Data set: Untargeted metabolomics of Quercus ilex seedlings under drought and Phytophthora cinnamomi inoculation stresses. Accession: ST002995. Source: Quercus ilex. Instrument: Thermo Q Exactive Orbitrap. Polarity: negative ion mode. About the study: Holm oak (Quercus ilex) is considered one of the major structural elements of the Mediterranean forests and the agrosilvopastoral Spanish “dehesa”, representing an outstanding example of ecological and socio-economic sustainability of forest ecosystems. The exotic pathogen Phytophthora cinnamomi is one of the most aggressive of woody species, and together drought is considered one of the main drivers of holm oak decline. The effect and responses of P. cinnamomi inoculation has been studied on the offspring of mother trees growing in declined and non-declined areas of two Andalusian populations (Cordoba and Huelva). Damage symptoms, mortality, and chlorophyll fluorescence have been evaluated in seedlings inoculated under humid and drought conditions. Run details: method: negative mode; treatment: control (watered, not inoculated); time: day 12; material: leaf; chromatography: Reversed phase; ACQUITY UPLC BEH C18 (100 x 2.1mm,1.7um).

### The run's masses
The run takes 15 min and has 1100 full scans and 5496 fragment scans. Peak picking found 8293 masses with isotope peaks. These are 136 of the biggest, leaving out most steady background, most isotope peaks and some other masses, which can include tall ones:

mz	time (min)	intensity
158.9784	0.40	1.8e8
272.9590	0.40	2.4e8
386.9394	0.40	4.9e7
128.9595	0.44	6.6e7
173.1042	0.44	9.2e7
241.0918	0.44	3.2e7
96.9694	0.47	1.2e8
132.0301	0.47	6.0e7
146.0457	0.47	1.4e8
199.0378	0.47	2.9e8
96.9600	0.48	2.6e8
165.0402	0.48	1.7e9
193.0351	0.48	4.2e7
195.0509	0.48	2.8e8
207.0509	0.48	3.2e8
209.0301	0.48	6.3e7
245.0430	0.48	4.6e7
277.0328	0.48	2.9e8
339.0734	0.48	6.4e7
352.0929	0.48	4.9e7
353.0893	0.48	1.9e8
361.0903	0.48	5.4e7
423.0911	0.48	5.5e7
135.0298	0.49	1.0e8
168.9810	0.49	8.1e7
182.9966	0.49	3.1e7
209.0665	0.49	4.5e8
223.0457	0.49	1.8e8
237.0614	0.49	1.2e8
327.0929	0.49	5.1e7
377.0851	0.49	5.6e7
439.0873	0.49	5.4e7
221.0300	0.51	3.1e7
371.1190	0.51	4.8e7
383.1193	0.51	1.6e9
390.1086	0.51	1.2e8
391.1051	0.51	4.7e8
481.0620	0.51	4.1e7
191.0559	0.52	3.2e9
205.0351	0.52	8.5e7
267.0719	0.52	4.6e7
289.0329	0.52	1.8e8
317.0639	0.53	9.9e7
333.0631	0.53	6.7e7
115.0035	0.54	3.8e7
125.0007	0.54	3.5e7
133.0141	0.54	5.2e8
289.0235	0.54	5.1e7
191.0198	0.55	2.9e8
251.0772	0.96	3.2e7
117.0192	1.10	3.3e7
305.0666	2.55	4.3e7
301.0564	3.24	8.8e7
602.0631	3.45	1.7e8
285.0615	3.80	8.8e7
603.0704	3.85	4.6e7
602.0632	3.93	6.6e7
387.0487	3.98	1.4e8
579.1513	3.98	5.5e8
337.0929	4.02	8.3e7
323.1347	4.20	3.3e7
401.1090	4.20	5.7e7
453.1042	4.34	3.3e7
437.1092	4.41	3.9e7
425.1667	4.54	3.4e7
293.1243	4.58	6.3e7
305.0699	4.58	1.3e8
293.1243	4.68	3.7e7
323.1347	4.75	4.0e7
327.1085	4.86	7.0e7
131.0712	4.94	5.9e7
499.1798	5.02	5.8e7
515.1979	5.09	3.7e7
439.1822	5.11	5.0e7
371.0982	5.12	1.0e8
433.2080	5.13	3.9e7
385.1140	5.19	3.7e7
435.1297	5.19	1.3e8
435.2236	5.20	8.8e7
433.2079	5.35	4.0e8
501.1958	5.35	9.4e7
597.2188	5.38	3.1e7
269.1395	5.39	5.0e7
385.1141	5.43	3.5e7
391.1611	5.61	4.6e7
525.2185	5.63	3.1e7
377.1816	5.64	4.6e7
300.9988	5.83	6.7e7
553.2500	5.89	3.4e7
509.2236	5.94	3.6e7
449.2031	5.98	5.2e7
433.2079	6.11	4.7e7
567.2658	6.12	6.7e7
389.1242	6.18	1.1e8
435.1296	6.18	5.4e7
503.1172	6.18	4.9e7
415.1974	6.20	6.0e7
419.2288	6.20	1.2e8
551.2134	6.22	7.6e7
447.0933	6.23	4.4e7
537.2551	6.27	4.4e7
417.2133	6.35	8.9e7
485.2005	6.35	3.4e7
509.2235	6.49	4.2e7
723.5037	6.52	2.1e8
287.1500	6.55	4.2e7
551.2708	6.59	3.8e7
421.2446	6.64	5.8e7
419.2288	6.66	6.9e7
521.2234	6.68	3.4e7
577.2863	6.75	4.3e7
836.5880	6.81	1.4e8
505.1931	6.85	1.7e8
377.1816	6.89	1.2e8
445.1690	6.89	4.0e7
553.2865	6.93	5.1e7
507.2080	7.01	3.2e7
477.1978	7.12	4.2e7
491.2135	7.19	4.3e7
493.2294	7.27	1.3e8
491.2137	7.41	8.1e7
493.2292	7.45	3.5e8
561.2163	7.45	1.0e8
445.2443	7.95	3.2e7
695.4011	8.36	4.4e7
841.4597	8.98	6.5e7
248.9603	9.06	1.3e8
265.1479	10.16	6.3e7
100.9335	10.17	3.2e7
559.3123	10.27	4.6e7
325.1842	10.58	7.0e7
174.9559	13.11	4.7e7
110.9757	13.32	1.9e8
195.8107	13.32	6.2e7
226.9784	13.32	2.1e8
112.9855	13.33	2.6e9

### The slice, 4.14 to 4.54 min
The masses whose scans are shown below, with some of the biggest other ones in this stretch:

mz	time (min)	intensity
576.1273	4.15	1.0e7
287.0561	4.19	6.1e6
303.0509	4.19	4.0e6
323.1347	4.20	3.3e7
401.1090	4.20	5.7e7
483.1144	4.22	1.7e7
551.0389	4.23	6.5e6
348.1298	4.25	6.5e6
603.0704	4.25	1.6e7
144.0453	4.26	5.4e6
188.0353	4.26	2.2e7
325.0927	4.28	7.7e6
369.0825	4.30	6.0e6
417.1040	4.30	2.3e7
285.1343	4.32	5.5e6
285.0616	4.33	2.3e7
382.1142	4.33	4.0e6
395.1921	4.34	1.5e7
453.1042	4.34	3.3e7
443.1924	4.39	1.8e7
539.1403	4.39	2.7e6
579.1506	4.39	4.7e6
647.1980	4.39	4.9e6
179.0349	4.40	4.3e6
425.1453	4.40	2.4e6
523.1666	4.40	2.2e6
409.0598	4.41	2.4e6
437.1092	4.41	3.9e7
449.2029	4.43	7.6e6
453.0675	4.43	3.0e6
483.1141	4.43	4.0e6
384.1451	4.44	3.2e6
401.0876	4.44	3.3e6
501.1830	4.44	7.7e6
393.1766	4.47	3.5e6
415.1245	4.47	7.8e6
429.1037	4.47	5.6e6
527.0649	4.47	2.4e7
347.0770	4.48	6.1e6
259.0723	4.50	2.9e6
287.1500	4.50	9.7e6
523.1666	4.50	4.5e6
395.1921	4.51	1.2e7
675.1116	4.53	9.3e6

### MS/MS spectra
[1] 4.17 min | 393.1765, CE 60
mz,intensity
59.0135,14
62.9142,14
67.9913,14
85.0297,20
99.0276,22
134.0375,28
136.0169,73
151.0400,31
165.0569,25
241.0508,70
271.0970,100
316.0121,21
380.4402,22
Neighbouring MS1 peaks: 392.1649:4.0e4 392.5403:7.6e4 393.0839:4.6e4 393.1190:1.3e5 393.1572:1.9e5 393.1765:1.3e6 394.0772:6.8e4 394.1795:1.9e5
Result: Fragments with one fitting formula: 85.0297 C4H5O2-, 59.0135 C2H3O2-.

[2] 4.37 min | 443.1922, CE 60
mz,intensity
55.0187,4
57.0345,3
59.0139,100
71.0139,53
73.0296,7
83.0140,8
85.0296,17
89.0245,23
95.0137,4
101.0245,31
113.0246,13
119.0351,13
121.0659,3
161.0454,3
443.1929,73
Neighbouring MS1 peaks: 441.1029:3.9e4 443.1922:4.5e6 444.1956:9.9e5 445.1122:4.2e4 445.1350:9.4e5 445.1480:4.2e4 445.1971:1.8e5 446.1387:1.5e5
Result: Ion C21H31O10-, likely [M-H]- of C21H32O10; structure open. Confidence 0.98.
Fragment ions: m/z 59.0139 C2H3O2-; m/z 71.0139 C3H3O2-; m/z 73.0296 C3H5O2-; m/z 83.0140 C4H3O2-; m/z 85.0296 C4H5O2-; m/z 89.0245 C3H5O3-; m/z 101.0245 C4H5O3-; m/z 113.0246 C5H5O3-; m/z 119.0351 C4H7O4-; m/z 443.1929 C21H31O10- (precursor)
Chance of each structure for C21H32O10 [M-H]-: dihydrophaseic acid 4-O-glucoside, CC(C=CC1(O)C2(C)COC1(C)CC(OC1OC(CO)C(O)C(O)C1O)C2)=CC(=O)O, p=0.16; other, p=0.84

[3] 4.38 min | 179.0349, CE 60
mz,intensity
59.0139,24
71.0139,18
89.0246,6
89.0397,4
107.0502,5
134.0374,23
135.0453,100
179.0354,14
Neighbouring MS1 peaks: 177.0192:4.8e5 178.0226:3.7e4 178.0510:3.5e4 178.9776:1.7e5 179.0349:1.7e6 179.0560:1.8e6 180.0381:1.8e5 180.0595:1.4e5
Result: [M-H]- of C9H8O4. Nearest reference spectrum Caffeic acid, O=C(O)C=Cc1ccc(O)c(O)c1; the fit is partial, so an isomer is as likely.
Fragment ions: m/z 89.0397 C7H5- (C2H2O4 lost); m/z 107.0502 C7H7O- (C2O3 lost); m/z 134.0374 C8H6O2-•; m/z 135.0453 C8H7O2- (CO2 lost); m/z 179.0354 C9H7O4- (precursor)

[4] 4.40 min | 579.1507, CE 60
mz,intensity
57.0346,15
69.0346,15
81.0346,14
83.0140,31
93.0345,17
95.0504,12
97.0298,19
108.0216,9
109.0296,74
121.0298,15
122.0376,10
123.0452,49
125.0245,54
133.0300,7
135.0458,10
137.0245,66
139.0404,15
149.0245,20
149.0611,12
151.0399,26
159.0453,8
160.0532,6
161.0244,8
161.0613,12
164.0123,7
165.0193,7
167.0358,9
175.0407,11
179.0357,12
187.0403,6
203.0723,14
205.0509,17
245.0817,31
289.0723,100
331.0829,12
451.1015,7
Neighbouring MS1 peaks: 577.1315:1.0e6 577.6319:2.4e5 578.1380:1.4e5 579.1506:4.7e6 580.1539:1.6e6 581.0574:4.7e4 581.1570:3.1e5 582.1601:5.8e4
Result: The ion is C30H27O12-. Confidence 1.00.
Fragment ions: m/z 57.0346 C3H5O-; m/z 69.0346 C4H5O-; m/z 81.0346 C5H5O-; m/z 83.0140 C4H3O2-; m/z 93.0345 C6H5O-; m/z 95.0504 C6H7O-; m/z 97.0298 C5H5O2-; m/z 109.0296 C6H5O2-; m/z 121.0298 C7H5O2-; m/z 123.0452 C7H7O2-; m/z 125.0245 C6H5O3-; m/z 133.0300 C8H5O2-; m/z 135.0458 C8H7O2-; m/z 137.0245 C7H5O3-; m/z 139.0404 C7H7O3-; m/z 149.0245 C8H5O3-; m/z 149.0611 C9H9O2-; m/z 151.0399 C8H7O3-; m/z 159.0453 C10H7O2-; m/z 161.0244 C9H5O3-; m/z 161.0613 C10H9O2-; m/z 165.0193 C8H5O4-; m/z 167.0358 C8H7O4-; m/z 175.0407 C10H7O3-; m/z 179.0357 C9H7O4-; m/z 187.0403 C11H7O3-; m/z 203.0723 C12H11O3-; m/z 205.0509 C11H9O4-; m/z 245.0817 C14H13O4-; m/z 289.0723 C15H13O6-; m/z 331.0829 C17H15O7-

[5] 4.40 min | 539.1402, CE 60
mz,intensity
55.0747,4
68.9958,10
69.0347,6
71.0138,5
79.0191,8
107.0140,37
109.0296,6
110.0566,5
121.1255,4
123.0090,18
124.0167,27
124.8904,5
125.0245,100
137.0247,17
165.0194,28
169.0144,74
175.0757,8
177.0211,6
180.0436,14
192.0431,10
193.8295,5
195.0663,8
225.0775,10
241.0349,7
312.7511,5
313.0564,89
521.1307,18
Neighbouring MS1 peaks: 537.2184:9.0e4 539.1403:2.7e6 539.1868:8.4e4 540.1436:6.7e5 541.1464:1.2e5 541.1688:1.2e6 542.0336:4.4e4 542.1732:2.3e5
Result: Ion C24H27O14-, likely [M-H]- of C24H28O14; structure open. Confidence 0.99.
Fragment ions: m/z 69.0347 C4H5O-; m/z 71.0138 C3H3O2-; m/z 79.0191 C5H3O-; m/z 109.0296 C6H5O2-; m/z 124.0167 C6H4O3-•; m/z 125.0245 C6H5O3-; m/z 137.0247 C7H5O3-; m/z 165.0194 C8H5O4-; m/z 169.0144 C7H5O5-; m/z 175.0757 C11H11O2-; m/z 180.0436 C9H8O4-•; m/z 195.0663 C10H11O4-; m/z 225.0775 C11H13O5-; m/z 241.0349 C10H9O7-; m/z 313.0564 C13H13O9-; m/z 521.1307 C24H25O13- (H2O lost)

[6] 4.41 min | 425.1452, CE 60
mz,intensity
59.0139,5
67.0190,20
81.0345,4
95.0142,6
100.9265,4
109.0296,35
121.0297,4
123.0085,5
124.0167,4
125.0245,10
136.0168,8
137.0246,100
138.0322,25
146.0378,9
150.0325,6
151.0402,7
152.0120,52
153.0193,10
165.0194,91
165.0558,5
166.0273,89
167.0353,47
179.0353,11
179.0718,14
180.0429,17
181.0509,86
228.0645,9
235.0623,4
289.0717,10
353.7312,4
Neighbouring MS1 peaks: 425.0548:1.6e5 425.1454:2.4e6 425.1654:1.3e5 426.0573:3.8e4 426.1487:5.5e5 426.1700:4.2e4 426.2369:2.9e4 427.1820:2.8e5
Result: The ion is C20H25O10-. Confidence 0.99.
Fragment ions: m/z 59.0139 C2H3O2-; m/z 67.0190 C4H3O-; m/z 95.0142 C5H3O2-; m/z 109.0296 C6H5O2-; m/z 121.0297 C7H5O2-; m/z 125.0245 C6H5O3-; m/z 137.0246 C7H5O3-; m/z 138.0322 C7H6O3-•; m/z 151.0402 C8H7O3-; m/z 152.0120 C7H4O4-•; m/z 153.0193 C7H5O4-; m/z 165.0194 C8H5O4-; m/z 165.0558 C9H9O3-; m/z 166.0273 C8H6O4-•; m/z 167.0353 C8H7O4-; m/z 179.0353 C9H7O4-; m/z 179.0718 C10H11O3-; m/z 180.0429 C9H8O4-•; m/z 181.0509 C9H9O4-; m/z 235.0623 C12H11O5- (C8H14O5 lost); m/z 289.0717 C15H13O6- (C5H12O4 lost)

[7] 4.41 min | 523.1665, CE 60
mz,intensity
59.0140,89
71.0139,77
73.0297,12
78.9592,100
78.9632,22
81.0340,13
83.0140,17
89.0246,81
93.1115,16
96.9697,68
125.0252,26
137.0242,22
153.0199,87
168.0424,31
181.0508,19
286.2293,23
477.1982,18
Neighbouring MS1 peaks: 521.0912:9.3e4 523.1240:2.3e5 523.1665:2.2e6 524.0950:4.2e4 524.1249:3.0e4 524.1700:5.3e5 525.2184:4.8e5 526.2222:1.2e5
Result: The ion is C21H31O15-. Confidence 0.99.
Fragment ions: m/z 59.0140 C2H3O2-; m/z 71.0139 C3H3O2-; m/z 73.0297 C3H5O2-; m/z 81.0340 C5H5O-; m/z 83.0140 C4H3O2-; m/z 89.0246 C3H5O3-; m/z 125.0252 C6H5O3-; m/z 137.0242 C7H5O3-; m/z 153.0199 C7H5O4-; m/z 168.0424 C8H8O4-•; m/z 181.0508 C9H9O4-

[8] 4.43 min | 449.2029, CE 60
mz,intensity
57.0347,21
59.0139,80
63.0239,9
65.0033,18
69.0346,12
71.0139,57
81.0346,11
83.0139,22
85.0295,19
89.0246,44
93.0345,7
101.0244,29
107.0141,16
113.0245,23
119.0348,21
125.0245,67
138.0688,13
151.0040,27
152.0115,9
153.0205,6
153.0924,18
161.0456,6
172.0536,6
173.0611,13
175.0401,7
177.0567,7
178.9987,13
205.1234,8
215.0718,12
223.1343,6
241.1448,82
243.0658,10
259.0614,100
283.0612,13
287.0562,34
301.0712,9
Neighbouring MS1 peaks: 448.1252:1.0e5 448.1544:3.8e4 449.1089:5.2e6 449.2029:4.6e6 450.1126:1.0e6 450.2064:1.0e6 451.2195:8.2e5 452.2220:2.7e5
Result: Ion C20H33O11-, likely [M+HCOO]- of C19H32O9; structure open. Confidence 0.90. The spectrum may be mixed.
Fragment ions: m/z 57.0347 C3H5O-; m/z 59.0139 C2H3O2-; m/z 63.0239 C5H3-; m/z 65.0033 C4HO-; m/z 69.0346 C4H5O-; m/z 71.0139 C3H3O2-; m/z 81.0346 C5H5O-; m/z 83.0139 C4H3O2-; m/z 85.0295 C4H5O2-; m/z 89.0246 C3H5O3-; m/z 93.0345 C6H5O-; m/z 101.0244 C4H5O3-; m/z 113.0245 C5H5O3-; m/z 119.0348 C4H7O4-; m/z 125.0245 C6H5O3-; m/z 138.0688 C8H10O2-•; m/z 153.0924 C9H13O2-; m/z 161.0456 C6H9O5-; m/z 173.0611 C11H9O2-; m/z 175.0401 C10H7O3-; m/z 177.0567 C10H9O3-; m/z 205.1234 C13H17O2-; m/z 215.0718 C13H11O3-; m/z 223.1343 C13H19O3-; m/z 241.1448 C13H21O4-; m/z 243.0658 C14H11O4-

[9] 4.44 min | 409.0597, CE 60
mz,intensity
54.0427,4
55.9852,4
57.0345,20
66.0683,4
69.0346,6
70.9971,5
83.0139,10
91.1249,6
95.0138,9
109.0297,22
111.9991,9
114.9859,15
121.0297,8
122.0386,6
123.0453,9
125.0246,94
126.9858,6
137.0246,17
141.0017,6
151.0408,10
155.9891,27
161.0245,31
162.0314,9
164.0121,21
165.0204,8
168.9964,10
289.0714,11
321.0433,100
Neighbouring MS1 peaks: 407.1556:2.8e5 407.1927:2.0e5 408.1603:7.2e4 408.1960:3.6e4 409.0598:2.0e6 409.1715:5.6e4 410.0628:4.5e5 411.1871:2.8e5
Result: Ion C18H17O9S-, likely [M-H]- of C18H18O9S; structure open. Confidence 0.71.
Fragment ions: m/z 57.0345 C3H5O-; m/z 69.0346 C4H5O-; m/z 70.9971 C3H3S-; m/z 83.0139 C4H3O2-; m/z 95.0138 C5H3O2-; m/z 109.0297 C6H5O2-; m/z 114.9859 C4H3O2S-; m/z 121.0297 C7H5O2-; m/z 123.0453 C7H7O2-; m/z 125.0246 C6H5O3-; m/z 126.9858 C5H3O2S-; m/z 137.0246 C7H5O3-; m/z 141.0017 C6H5O2S-; m/z 151.0408 C8H7O3-; m/z 155.9891 C6H4O3S-•; m/z 161.0245 C9H5O3-; m/z 165.0204 C8H5O4-; m/z 168.9964 C7H5O3S-; m/z 289.0714 C15H13O6- (C3H4O3S lost); m/z 321.0433 C15H13O6S- (C3H4O3 lost)

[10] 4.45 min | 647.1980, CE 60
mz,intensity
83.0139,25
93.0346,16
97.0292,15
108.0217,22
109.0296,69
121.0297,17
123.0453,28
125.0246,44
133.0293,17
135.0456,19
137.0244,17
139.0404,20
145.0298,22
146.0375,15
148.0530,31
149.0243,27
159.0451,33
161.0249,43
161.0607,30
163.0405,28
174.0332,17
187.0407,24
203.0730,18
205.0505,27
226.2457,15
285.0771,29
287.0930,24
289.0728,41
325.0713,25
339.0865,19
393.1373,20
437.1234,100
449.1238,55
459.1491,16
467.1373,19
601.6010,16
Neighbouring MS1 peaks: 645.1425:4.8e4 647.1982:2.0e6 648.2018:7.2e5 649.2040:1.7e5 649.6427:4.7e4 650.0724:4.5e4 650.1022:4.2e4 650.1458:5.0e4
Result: Ion C31H35O15-, likely [M-H]- of C31H36O15; structure open. Confidence 0.96.
Fragment ions: m/z 83.0139 C4H3O2-; m/z 93.0346 C6H5O-; m/z 97.0292 C5H5O2-; m/z 108.0217 C6H4O2-•; m/z 109.0296 C6H5O2-; m/z 121.0297 C7H5O2-; m/z 123.0453 C7H7O2-; m/z 125.0246 C6H5O3-; m/z 133.0293 C8H5O2-; m/z 135.0456 C8H7O2-; m/z 137.0244 C7H5O3-; m/z 139.0404 C7H7O3-; m/z 145.0298 C9H5O2-; m/z 146.0375 C9H6O2-•; m/z 148.0530 C9H8O2-•; m/z 149.0243 C8H5O3-; m/z 159.0451 C10H7O2-; m/z 161.0249 C9H5O3-; m/z 161.0607 C10H9O2-; m/z 163.0405 C9H7O3-; m/z 174.0332 C10H6O3-•; m/z 187.0407 C11H7O3-; m/z 205.0505 C11H9O4-; m/z 285.0771 C16H13O5-; m/z 287.0930 C16H15O5-; m/z 289.0728 C15H13O6-; m/z 325.0713 C18H13O6-; m/z 437.1234 C24H21O8-; m/z 449.1238 C25H21O8- (C6H14O7 lost)

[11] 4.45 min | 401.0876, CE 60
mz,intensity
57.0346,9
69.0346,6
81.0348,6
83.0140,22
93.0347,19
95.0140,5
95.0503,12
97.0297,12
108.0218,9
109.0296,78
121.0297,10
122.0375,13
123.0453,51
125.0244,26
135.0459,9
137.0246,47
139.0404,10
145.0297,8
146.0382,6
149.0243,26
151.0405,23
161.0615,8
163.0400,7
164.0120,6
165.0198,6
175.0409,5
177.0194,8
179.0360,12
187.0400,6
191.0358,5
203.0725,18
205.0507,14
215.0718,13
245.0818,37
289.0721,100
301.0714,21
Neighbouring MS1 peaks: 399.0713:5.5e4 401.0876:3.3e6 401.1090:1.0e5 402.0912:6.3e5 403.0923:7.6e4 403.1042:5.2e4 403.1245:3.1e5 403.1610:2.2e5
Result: Ion C20H17O9-, likely [M-H]- of C20H18O9; structure open. Confidence 0.87.
Fragment ions: m/z 57.0346 C3H5O-; m/z 69.0346 C4H5O-; m/z 81.0348 C5H5O-; m/z 83.0140 C4H3O2-; m/z 93.0347 C6H5O-; m/z 95.0140 C5H3O2-; m/z 95.0503 C6H7O-; m/z 97.0297 C5H5O2-; m/z 109.0296 C6H5O2-; m/z 121.0297 C7H5O2-; m/z 122.0375 C7H6O2-•; m/z 123.0453 C7H7O2-; m/z 125.0244 C6H5O3-; m/z 135.0459 C8H7O2-; m/z 137.0246 C7H5O3-; m/z 139.0404 C7H7O3-; m/z 145.0297 C9H5O2-; m/z 149.0243 C8H5O3-; m/z 151.0405 C8H7O3-; m/z 161.0615 C10H9O2-; m/z 163.0400 C9H7O3-; m/z 165.0198 C8H5O4-; m/z 175.0409 C10H7O3-; m/z 177.0194 C9H5O4-; m/z 179.0360 C9H7O4-; m/z 187.0400 C11H7O3-; m/z 191.0358 C10H7O4-; m/z 205.0507 C11H9O4- (C9H8O5 lost); m/z 215.0718 C13H11O3- (C7H6O6 lost); m/z 245.0818 C14H13O4- (C6H4O5 lost); m/z 289.0721 C15H13O6- (C5H4O3 lost); m/z 301.0714 C16H13O6- (C4H4O3 lost)

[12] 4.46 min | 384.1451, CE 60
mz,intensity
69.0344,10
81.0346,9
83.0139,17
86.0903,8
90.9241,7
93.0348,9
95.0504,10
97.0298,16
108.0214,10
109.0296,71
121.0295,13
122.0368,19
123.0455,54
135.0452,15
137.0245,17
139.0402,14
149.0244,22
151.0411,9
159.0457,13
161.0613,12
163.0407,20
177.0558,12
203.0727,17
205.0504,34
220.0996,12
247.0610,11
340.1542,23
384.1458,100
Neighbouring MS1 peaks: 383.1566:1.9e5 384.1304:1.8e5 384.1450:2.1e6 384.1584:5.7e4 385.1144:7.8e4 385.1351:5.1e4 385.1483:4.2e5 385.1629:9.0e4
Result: Ion C21H22NO6-, likely [M-H]- of C21H23NO6; structure open. Confidence 0.88.
Fragment ions: m/z 69.0344 C4H5O-; m/z 81.0346 C5H5O-; m/z 83.0139 C4H3O2-; m/z 93.0348 C6H5O-; m/z 95.0504 C6H7O-; m/z 97.0298 C5H5O2-; m/z 108.0214 C6H4O2-•; m/z 109.0296 C6H5O2-; m/z 121.0295 C7H5O2-; m/z 122.0368 C7H6O2-•; m/z 123.0455 C7H7O2-; m/z 135.0452 C8H7O2-; m/z 137.0245 C7H5O3-; m/z 139.0402 C7H7O3-; m/z 149.0244 C8H5O3-; m/z 151.0411 C8H7O3-; m/z 159.0457 C10H7O2-; m/z 161.0613 C10H9O2-; m/z 163.0407 C9H7O3-; m/z 177.0558 C10H9O3-; m/z 205.0504 C11H9O4- (C10H13NO2 lost); m/z 247.0610 C13H11O5- (C8H11NO lost); m/z 384.1458 C21H22NO6- (precursor)

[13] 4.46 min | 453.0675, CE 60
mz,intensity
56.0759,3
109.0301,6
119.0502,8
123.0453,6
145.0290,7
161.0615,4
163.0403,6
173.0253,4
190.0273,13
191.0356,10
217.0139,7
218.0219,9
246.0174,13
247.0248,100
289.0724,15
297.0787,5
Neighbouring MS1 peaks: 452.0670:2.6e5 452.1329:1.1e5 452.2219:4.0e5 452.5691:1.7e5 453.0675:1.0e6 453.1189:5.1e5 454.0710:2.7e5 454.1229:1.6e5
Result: Ion C19H17O13-, likely [M-H]- of C19H18O13; structure open. Confidence 0.84.
Fragment ions: m/z 109.0301 C6H5O2-; m/z 119.0502 C8H7O-; m/z 123.0453 C7H7O2-; m/z 145.0290 C9H5O2-; m/z 161.0615 C10H9O2-; m/z 163.0403 C9H7O3-; m/z 190.0273 C10H6O4-•; m/z 191.0356 C10H7O4-; m/z 247.0248 C12H7O6-; m/z 289.0724 C15H13O6- (C4H4O7 lost)

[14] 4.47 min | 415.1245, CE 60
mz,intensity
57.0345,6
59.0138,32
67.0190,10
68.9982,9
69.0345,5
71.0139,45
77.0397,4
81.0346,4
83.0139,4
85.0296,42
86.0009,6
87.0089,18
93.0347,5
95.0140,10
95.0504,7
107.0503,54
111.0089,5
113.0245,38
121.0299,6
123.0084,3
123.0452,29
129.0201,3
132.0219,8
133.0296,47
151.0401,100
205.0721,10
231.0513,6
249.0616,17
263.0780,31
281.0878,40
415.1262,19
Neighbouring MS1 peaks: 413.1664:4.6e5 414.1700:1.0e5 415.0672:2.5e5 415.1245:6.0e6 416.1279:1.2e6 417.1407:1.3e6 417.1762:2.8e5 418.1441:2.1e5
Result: The ion is C18H23O11-. Confidence 0.99.
Fragment ions: m/z 57.0345 C3H5O-; m/z 59.0138 C2H3O2-; m/z 67.0190 C4H3O-; m/z 68.9982 C3HO2-; m/z 69.0345 C4H5O-; m/z 71.0139 C3H3O2-; m/z 83.0139 C4H3O2-; m/z 85.0296 C4H5O2-; m/z 87.0089 C3H3O3-; m/z 93.0347 C6H5O-; m/z 95.0140 C5H3O2-; m/z 95.0504 C6H7O-; m/z 107.0503 C7H7O-; m/z 111.0089 C5H3O3-; m/z 113.0245 C5H5O3-; m/z 121.0299 C7H5O2-; m/z 123.0452 C7H7O2-; m/z 133.0296 C8H5O2-; m/z 151.0401 C8H7O3-; m/z 205.0721 C8H13O6-; m/z 231.0513 C9H11O7- (C9H12O4 lost); m/z 249.0616 C9H13O8- (C9H10O3 lost); m/z 263.0780 C10H15O8- (C8H8O3 lost); m/z 281.0878 C10H17O9- (C8H6O2 lost); m/z 415.1262 C18H23O11- (precursor)

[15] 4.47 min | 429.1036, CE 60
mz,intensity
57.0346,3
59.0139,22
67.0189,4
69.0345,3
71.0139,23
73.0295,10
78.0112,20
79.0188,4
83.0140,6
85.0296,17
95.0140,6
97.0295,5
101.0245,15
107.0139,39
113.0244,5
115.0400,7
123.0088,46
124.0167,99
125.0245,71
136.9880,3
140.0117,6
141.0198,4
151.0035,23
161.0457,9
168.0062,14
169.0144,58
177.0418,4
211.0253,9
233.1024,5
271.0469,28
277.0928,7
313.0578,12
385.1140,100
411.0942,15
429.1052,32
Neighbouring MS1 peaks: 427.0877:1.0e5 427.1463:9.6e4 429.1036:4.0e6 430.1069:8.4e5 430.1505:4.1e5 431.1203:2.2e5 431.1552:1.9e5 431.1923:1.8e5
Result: Ion C18H21O12-, likely [M-H]- of C18H22O12; structure open. Confidence 0.98.
Fragment ions: m/z 59.0139 C2H3O2-; m/z 67.0189 C4H3O-; m/z 71.0139 C3H3O2-; m/z 73.0295 C3H5O2-; m/z 79.0188 C5H3O-; m/z 83.0140 C4H3O2-; m/z 85.0296 C4H5O2-; m/z 95.0140 C5H3O2-; m/z 97.0295 C5H5O2-; m/z 101.0245 C4H5O3-; m/z 113.0244 C5H5O3-; m/z 115.0400 C5H7O3-; m/z 124.0167 C6H4O3-•; m/z 125.0245 C6H5O3-; m/z 141.0198 C6H5O4-; m/z 161.0457 C6H9O5-; m/z 168.0062 C7H4O5-•; m/z 169.0144 C7H5O5-; m/z 211.0253 C9H7O6-; m/z 233.1024 C10H17O6- (C8H4O6 lost); m/z 271.0469 C11H11O8- (C7H10O4 lost); m/z 277.0928 C11H17O8- (C7H4O4 lost); m/z 385.1140 C17H21O10- (CO2 lost); m/z 411.0942 C18H19O11- (H2O lost); m/z 429.1052 C18H21O12- (precursor)

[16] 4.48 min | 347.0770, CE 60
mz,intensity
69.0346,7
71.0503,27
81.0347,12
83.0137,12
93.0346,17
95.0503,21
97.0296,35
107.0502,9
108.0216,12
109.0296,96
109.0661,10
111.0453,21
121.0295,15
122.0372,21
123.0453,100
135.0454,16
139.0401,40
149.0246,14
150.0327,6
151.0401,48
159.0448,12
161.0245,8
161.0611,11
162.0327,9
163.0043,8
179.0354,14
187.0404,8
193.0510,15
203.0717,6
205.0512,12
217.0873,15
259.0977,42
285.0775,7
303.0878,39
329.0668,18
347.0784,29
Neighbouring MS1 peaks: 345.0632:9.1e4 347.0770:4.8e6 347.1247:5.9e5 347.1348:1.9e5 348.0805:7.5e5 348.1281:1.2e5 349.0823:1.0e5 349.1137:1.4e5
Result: The ion is C17H15O8-. Confidence 1.00.
Fragment ions: m/z 69.0346 C4H5O-; m/z 71.0503 C4H7O-; m/z 81.0347 C5H5O-; m/z 83.0137 C4H3O2-; m/z 93.0346 C6H5O-; m/z 95.0503 C6H7O-; m/z 97.0296 C5H5O2-; m/z 107.0502 C7H7O-; m/z 108.0216 C6H4O2-•; m/z 109.0296 C6H5O2-; m/z 109.0661 C7H9O-; m/z 111.0453 C6H7O2-; m/z 121.0295 C7H5O2-; m/z 122.0372 C7H6O2-•; m/z 123.0453 C7H7O2-; m/z 135.0454 C8H7O2-; m/z 139.0401 C7H7O3-; m/z 149.0246 C8H5O3- (C9H10O5 lost); m/z 151.0401 C8H7O3- (C9H8O5 lost); m/z 159.0448 C10H7O2- (C7H8O6 lost); m/z 161.0245 C9H5O3- (C8H10O5 lost); m/z 161.0611 C10H9O2- (C7H6O6 lost); m/z 179.0354 C9H7O4- (C8H8O4 lost); m/z 187.0404 C11H7O3- (C6H8O5 lost); m/z 193.0510 C10H9O4- (C7H6O4 lost); m/z 203.0717 C12H11O3- (C5H4O5 lost); m/z 205.0512 C11H9O4- (C6H6O4 lost); m/z 217.0873 C13H13O3- (C4H2O5 lost); m/z 259.0977 C15H15O4- (C2O4 lost); m/z 285.0775 C16H13O5- (CH2O3 lost); m/z 303.0878 C16H15O6- (CO2 lost); m/z 329.0668 C17H13O7- (H2O lost); m/z 347.0784 C17H15O8- (precursor)

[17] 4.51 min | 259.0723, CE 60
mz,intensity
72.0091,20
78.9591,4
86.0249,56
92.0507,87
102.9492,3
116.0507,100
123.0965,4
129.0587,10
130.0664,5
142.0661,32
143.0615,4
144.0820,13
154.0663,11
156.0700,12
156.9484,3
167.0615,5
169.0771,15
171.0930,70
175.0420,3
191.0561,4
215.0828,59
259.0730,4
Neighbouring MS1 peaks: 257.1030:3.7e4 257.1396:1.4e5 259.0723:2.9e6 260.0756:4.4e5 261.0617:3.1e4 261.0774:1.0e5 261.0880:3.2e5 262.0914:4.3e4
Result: [M-H]- of C13H12N2O4; best candidate, uncertain: O=C(O)C1Cc2c([nH]c3ccccc23)C(C(=O)O)N1. Confidence 0.63.
Fragment ions: m/z 72.0091 C2H2NO2- (C11H9NO2 lost); m/z 86.0249 C3H4NO2- (C10H7NO2 lost); m/z 92.0507 C6H6N- (C7H5NO4 lost); m/z 116.0507 C8H6N- (C5H5NO4 lost); m/z 130.0664 C9H8N- (C4H3NO4 lost); m/z 142.0661 C10H8N- (C3H3NO4 lost); m/z 143.0615 C9H7N2- (C4H4O4 lost); m/z 144.0820 C10H10N- (C3HNO4 lost); m/z 154.0663 C11H8N- (C2H3NO4 lost); m/z 156.0700 C10H8N2-•; m/z 167.0615 C11H7N2- (C2H4O4 lost); m/z 169.0771 C11H9N2- (C2H2O4 lost); m/z 171.0930 C11H11N2- (C2O4 lost); m/z 215.0828 C12H11N2O2- (CO2 lost); m/z 259.0730 C13H11N2O4- (precursor)
Chance of each structure for C13H12N2O4 [M-H]-: O=C(O)C1Cc2c([nH]c3ccccc23)C(C(=O)O)N1, p=0.63; other, p=0.37

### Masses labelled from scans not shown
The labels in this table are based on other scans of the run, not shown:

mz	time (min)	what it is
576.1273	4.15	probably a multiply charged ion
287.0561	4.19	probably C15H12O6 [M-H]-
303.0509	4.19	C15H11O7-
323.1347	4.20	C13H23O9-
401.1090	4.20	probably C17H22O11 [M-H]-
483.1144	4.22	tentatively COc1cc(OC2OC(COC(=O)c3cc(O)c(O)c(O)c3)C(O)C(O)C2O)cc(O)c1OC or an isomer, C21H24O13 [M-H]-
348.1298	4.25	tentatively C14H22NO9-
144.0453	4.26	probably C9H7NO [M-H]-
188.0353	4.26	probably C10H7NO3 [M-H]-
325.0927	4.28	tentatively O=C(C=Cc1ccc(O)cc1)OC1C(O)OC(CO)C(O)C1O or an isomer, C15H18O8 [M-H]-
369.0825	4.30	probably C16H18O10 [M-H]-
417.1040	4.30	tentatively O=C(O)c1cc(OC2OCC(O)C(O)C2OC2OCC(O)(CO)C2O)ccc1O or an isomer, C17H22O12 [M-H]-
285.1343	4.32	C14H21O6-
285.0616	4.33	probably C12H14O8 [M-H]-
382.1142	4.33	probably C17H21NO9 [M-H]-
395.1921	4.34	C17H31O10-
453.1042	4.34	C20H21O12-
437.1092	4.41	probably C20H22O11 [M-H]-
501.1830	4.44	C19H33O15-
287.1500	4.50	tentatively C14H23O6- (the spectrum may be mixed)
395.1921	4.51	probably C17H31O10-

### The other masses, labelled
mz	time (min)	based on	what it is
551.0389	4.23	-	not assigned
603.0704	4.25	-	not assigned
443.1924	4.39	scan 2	probably C21H32O10 [M-H]-
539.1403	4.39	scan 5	probably C24H28O14 [M-H]-
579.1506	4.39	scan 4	C30H27O12-
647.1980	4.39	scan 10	probably C31H36O15 [M-H]-
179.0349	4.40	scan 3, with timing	tentatively Caffeic acid or an isomer, C9H8O4 [M-H]-, though it may just be an in-source fragment of the molecule that gives 579.1506 (C30H27O12-)
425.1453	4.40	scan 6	C20H25O10-
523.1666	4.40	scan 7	C21H31O15-
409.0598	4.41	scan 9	probably C18H18O9S [M-H]-
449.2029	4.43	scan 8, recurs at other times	probably C19H32O9 [M+HCOO]- (the spectrum may be mixed) (perhaps background, or a peak's tail)
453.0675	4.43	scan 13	probably C19H18O13 [M-H]-
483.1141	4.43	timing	probably [M+HCOO]- of the molecule that gives 437.1092 (C20H22O11)
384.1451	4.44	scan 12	probably C21H23NO6 [M-H]-
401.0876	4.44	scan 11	probably C20H18O9 [M-H]-
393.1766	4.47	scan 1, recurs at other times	not assigned (perhaps background, or a peak's tail)
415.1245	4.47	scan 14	C18H23O11-
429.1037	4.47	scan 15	probably C18H22O12 [M-H]-
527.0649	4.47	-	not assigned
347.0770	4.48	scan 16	C17H15O8-
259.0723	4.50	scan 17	tentatively O=C(O)C1Cc2c([nH]c3ccccc23)C(C(=O)O)N1, C13H12N2O4 [M-H]-
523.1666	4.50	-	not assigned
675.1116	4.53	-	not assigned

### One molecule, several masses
- At 4.41 min, 2 masses probably come from one molecule, C20H22O11: 437.1092 [M-H]- and 483.1141 [M+HCOO]-.